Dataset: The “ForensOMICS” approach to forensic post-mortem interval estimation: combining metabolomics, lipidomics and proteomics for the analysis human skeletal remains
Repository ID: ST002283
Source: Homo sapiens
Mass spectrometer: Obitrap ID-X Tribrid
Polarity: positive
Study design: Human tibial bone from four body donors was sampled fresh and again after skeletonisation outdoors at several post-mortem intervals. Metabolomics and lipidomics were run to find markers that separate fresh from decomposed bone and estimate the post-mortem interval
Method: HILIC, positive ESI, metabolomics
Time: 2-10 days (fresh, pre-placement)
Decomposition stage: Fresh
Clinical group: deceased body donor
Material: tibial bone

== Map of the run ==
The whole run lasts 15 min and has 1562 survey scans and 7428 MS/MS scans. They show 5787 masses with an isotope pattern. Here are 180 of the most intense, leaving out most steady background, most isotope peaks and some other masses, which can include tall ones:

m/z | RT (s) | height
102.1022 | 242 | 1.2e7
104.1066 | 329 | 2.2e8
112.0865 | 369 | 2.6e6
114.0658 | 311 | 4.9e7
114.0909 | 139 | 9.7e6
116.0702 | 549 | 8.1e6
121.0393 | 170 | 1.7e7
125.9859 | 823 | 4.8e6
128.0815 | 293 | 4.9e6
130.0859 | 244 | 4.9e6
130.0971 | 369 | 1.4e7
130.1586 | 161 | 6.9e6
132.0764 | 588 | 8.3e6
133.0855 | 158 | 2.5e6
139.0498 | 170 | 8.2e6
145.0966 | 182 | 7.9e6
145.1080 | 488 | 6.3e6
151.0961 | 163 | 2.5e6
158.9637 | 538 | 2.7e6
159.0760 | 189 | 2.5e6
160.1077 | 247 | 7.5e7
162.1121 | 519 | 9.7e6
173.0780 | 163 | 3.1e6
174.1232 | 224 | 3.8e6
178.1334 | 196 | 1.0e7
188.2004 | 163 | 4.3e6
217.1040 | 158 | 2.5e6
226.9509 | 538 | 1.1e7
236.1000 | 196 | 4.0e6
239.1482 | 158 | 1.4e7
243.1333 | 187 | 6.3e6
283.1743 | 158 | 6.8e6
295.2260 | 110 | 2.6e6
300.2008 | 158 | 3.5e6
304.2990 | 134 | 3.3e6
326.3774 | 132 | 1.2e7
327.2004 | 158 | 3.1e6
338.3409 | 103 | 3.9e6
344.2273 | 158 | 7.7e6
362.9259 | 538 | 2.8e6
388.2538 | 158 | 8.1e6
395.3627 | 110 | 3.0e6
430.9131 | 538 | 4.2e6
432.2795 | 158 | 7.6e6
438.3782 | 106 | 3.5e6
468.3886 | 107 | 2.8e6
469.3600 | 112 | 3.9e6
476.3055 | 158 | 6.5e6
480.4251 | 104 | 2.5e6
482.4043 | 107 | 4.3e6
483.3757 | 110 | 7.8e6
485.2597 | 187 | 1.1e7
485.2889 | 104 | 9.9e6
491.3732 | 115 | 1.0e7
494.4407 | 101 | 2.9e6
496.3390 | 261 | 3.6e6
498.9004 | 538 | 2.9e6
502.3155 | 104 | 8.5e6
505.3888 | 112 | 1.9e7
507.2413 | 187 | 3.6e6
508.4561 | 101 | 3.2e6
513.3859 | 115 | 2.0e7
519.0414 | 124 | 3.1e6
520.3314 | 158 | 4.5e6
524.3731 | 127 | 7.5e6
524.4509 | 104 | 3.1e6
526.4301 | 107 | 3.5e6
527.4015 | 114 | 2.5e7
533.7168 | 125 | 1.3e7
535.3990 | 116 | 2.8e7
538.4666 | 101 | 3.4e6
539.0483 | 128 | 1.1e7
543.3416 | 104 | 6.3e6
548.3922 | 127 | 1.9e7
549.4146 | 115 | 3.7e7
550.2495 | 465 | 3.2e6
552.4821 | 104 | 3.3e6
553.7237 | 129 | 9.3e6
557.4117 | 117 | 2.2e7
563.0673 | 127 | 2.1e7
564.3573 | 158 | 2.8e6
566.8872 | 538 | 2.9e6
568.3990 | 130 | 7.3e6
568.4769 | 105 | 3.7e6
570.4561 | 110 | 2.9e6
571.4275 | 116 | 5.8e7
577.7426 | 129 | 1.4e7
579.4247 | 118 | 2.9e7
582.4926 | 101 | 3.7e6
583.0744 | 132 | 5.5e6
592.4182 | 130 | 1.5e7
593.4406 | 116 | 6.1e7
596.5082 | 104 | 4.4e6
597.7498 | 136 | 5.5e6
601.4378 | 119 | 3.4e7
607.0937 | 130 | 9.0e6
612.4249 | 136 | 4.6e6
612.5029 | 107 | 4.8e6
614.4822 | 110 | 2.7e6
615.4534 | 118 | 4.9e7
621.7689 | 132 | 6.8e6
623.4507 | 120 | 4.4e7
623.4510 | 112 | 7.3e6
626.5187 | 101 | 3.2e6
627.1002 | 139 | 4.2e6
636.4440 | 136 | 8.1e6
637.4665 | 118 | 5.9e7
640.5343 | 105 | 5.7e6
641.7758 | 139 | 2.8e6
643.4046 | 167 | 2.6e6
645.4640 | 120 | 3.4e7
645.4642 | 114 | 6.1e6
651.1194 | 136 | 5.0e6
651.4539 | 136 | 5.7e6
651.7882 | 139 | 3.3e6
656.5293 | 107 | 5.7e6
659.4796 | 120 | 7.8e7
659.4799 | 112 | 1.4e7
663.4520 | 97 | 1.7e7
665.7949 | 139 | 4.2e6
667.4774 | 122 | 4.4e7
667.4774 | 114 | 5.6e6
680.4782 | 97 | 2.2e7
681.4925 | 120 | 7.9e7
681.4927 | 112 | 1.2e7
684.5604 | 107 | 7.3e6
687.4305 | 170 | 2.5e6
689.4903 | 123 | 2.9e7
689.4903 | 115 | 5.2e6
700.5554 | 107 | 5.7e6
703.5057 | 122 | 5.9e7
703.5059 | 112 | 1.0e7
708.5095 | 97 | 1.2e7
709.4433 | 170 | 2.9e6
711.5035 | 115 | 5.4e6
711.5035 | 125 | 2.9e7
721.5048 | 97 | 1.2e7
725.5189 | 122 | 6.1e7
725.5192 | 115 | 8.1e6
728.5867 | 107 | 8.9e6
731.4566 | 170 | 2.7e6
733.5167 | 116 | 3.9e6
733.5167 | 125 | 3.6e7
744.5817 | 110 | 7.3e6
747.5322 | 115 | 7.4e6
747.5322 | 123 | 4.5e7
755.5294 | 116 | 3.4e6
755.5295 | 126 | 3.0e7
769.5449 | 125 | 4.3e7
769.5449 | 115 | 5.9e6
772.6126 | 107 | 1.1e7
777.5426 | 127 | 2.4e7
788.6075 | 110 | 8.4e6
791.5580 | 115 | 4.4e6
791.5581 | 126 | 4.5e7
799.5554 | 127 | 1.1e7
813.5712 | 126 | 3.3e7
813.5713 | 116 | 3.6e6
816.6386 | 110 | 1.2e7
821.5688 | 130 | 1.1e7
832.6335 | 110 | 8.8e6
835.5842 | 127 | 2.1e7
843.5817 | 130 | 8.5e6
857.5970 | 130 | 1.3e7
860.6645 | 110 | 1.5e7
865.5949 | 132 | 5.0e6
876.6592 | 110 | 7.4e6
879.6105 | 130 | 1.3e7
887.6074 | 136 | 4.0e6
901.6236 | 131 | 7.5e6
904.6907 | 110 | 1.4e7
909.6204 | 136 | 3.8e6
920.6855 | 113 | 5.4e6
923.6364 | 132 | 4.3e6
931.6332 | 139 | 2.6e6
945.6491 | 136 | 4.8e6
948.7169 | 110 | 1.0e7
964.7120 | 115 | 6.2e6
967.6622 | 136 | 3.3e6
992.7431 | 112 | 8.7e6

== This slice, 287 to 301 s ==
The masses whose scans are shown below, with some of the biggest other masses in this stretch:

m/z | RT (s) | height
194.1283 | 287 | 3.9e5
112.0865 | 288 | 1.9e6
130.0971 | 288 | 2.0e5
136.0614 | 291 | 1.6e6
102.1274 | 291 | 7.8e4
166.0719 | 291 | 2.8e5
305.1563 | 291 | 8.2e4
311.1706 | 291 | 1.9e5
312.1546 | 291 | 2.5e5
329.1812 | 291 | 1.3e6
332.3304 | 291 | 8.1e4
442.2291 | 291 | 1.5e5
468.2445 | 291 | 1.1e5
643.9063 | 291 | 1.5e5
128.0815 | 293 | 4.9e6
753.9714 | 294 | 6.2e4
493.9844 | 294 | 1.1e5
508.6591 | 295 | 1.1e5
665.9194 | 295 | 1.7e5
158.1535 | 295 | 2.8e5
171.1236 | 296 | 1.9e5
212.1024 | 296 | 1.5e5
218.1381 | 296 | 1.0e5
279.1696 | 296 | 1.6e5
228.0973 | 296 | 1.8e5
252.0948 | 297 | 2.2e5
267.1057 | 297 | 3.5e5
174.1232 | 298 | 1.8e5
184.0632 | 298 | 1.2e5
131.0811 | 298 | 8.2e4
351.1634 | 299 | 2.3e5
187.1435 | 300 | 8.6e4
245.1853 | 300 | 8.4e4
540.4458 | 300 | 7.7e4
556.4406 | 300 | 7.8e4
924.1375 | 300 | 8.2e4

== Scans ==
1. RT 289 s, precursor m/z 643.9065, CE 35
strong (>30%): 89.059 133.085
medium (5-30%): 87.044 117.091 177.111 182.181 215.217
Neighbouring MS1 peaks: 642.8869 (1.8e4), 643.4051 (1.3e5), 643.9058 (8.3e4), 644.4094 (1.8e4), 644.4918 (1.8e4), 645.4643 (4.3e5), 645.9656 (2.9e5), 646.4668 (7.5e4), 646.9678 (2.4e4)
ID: Unassigned. The spectrum may be mixed.

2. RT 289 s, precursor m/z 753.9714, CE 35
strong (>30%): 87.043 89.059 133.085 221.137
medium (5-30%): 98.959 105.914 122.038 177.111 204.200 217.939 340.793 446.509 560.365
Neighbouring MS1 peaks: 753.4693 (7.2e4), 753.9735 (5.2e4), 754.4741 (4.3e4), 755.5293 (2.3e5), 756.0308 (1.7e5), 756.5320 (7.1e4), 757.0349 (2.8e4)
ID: Unknown. The spectrum may be mixed.

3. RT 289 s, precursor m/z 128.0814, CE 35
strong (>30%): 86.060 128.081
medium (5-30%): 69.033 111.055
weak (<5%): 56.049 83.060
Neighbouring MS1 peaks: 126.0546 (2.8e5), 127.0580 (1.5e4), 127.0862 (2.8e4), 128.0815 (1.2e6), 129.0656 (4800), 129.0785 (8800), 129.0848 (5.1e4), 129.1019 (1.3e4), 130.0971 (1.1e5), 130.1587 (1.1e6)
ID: Composition C5H10N3O+; not identified further.
Possible structures (probability): 4-guanidinobutanoic acid, NC(N)=NCCCC(=O)O as [M+H-H2O]+: 0.07; NC1=NCCCC(=O)N1 as [M+H]+ (in silico): 0.04; not listed: 0.89
Annotated peaks: 128.081 = precursor; 111.055 = C5H7N2O+; 86.060 = C4H8NO+; 69.033 = C4H5O+

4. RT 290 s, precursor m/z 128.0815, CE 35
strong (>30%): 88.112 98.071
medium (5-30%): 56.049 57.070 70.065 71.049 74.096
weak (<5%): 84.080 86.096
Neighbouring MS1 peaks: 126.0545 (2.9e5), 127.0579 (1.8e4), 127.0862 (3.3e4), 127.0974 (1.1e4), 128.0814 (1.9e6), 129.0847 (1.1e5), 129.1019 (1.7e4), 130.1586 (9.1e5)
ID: Tentative composition C5H10N3O+. Much of the strong signal is not assigned to this ion.

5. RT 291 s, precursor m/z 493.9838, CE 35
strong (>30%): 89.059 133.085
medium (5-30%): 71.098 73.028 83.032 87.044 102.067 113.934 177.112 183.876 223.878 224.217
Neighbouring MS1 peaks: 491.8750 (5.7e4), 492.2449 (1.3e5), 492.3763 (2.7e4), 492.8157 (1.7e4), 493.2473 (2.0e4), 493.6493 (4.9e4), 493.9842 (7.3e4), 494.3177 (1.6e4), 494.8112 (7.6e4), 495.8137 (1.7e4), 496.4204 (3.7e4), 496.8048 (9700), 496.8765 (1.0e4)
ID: No confident match or formula.

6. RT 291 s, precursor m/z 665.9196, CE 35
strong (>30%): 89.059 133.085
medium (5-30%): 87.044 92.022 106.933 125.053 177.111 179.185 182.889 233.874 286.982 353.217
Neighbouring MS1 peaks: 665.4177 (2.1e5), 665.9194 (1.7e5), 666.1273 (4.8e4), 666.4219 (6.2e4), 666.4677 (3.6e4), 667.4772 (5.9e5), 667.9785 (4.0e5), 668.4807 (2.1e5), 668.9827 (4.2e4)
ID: Unassigned. The spectrum may be mixed.

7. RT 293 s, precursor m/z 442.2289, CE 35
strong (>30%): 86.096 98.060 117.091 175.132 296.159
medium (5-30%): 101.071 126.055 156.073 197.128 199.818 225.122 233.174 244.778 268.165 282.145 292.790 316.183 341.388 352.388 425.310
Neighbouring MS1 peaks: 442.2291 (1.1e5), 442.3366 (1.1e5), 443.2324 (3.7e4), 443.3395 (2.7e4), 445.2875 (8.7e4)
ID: Not annotated.

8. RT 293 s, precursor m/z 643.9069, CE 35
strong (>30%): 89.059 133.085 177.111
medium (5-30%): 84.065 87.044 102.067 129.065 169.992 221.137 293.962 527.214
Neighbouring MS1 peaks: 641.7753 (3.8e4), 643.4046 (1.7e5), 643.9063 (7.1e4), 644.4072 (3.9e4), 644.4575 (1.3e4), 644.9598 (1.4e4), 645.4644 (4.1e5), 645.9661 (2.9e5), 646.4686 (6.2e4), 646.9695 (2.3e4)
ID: No annotation. The spectrum may be mixed.

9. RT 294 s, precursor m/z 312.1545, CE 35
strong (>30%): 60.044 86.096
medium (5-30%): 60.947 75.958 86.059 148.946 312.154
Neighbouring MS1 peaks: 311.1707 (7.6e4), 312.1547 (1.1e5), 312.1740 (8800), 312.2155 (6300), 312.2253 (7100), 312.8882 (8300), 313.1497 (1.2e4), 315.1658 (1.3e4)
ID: Tentative composition C14H22N3O5+.
Annotated peaks: 312.154 = precursor; 86.096 = C5H12N+; 86.059 = C4H8NO+; 60.044 = C2H6NO+

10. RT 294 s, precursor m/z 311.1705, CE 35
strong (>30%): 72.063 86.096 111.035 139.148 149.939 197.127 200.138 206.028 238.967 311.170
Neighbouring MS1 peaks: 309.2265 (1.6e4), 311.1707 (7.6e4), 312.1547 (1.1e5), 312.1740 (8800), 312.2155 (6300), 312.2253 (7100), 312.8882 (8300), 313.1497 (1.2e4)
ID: Composition C14H23N4O4+; not identified further. This scan alone may not settle the call.

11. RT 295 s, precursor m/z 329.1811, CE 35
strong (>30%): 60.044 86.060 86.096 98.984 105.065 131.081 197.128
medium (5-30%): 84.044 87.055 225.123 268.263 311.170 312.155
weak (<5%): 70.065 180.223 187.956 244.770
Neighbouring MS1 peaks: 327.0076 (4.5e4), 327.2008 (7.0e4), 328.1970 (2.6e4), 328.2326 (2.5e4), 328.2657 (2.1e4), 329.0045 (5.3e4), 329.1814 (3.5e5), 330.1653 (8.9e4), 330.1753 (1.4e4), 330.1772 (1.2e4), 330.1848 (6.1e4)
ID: C14H25N4O5+; most likely C14H24N4O5 as [M+H]+. No structure assigned.
Annotated peaks: 312.155 = C14H22N3O5+; 311.170 = C14H23N4O4+; 225.123 = C11H17N2O3+; 197.128 = C10H17N2O2+; 131.081 = C5H11N2O2+; 105.065 = C3H9N2O2+; 87.055 = C3H7N2O+; 86.096 = C5H12N+; 86.060 = C4H8NO+; 84.044 = C4H6NO+; 70.065 = C4H8N+; 60.044 = C2H6NO+

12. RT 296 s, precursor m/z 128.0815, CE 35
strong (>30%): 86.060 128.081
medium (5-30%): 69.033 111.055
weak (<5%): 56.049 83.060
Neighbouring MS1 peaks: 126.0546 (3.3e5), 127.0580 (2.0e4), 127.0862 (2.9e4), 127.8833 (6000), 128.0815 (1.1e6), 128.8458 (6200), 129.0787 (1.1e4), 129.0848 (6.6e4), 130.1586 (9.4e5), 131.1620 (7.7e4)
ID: Composition C5H10N3O+; not identified further.
Possible structures (probability): 4-guanidinobutanoic acid, NC(N)=NCCCC(=O)O as [M+H-H2O]+: 0.07; NC1=NCCCC(=O)N1 as [M+H]+ (in silico): 0.04; not listed: 0.89
Annotated peaks: 128.081 = precursor; 111.055 = C5H7N2O+; 86.060 = C4H8NO+; 83.060 = C4H7N2+; 69.033 = C4H5O+

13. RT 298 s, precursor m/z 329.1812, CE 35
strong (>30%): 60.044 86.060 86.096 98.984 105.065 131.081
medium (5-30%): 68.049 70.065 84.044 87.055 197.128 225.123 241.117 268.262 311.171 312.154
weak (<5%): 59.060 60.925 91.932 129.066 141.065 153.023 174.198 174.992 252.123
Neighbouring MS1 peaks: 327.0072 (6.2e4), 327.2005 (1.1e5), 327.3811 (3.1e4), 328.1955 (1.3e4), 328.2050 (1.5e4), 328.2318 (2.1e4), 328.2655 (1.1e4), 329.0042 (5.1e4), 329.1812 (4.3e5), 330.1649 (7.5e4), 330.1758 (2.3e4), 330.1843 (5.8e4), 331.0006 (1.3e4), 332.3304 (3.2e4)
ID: C14H25N4O5+; most likely C14H24N4O5 as [M+H]+. No structure assigned.
Annotated peaks: 312.154 = C14H22N3O5+; 311.171 = C14H23N4O4+; 241.117 = C11H17N2O4+; 225.123 = C11H17N2O3+; 197.128 = C10H17N2O2+; 131.081 = C5H11N2O2+; 105.065 = C3H9N2O2+; 87.055 = C3H7N2O+; 86.096 = C5H12N+; 86.060 = C4H8NO+; 84.044 = C4H6NO+; 70.065 = C4H8N+; 68.049 = C4H6N+; 60.044 = C2H6NO+; 59.060 = C2H7N2+

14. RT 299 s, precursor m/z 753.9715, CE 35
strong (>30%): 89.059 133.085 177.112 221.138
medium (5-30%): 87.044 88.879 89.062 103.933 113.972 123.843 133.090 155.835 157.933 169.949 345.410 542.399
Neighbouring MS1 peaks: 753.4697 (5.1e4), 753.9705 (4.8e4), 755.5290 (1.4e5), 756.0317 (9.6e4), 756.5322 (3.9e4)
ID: Unknown. The spectrum may be mixed.

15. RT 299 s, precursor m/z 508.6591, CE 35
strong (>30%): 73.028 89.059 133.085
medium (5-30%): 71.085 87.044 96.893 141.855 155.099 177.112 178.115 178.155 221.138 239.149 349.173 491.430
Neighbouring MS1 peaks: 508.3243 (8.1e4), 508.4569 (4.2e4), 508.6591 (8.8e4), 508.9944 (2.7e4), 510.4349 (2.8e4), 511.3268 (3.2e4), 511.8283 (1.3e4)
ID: Unknown. The spectrum may be mixed.

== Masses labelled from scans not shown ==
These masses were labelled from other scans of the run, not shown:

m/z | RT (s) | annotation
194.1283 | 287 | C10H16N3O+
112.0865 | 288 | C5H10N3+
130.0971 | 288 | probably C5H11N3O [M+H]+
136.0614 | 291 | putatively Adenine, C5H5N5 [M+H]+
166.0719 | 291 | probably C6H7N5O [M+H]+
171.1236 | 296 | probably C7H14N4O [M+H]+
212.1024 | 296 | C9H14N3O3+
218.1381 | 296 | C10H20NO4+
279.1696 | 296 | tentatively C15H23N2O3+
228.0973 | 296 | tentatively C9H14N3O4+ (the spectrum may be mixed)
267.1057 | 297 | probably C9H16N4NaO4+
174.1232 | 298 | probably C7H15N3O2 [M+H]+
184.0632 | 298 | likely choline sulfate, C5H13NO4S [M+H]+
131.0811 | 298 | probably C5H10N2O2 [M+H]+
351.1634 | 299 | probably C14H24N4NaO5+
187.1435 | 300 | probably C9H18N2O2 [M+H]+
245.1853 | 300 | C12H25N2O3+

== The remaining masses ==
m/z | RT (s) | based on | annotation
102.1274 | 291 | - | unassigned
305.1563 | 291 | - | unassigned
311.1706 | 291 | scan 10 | probably C14H23N4O4+
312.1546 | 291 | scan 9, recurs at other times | tentatively C14H22N3O5+ (perhaps background, or a peak's tail)
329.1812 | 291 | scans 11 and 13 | probably C14H24N4O5 [M+H]+
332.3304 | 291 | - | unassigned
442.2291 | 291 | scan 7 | unassigned
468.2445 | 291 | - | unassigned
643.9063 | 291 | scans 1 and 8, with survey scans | probably an isotope peak of 643.4047
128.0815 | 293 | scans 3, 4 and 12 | C5H10N3O+
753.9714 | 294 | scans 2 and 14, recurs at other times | unassigned (perhaps background, or a peak's tail)
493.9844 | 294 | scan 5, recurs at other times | unassigned (perhaps background, or a peak's tail)
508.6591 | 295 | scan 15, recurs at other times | unassigned (perhaps background, or a peak's tail)
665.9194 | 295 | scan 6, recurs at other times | unassigned (perhaps background, or a peak's tail)
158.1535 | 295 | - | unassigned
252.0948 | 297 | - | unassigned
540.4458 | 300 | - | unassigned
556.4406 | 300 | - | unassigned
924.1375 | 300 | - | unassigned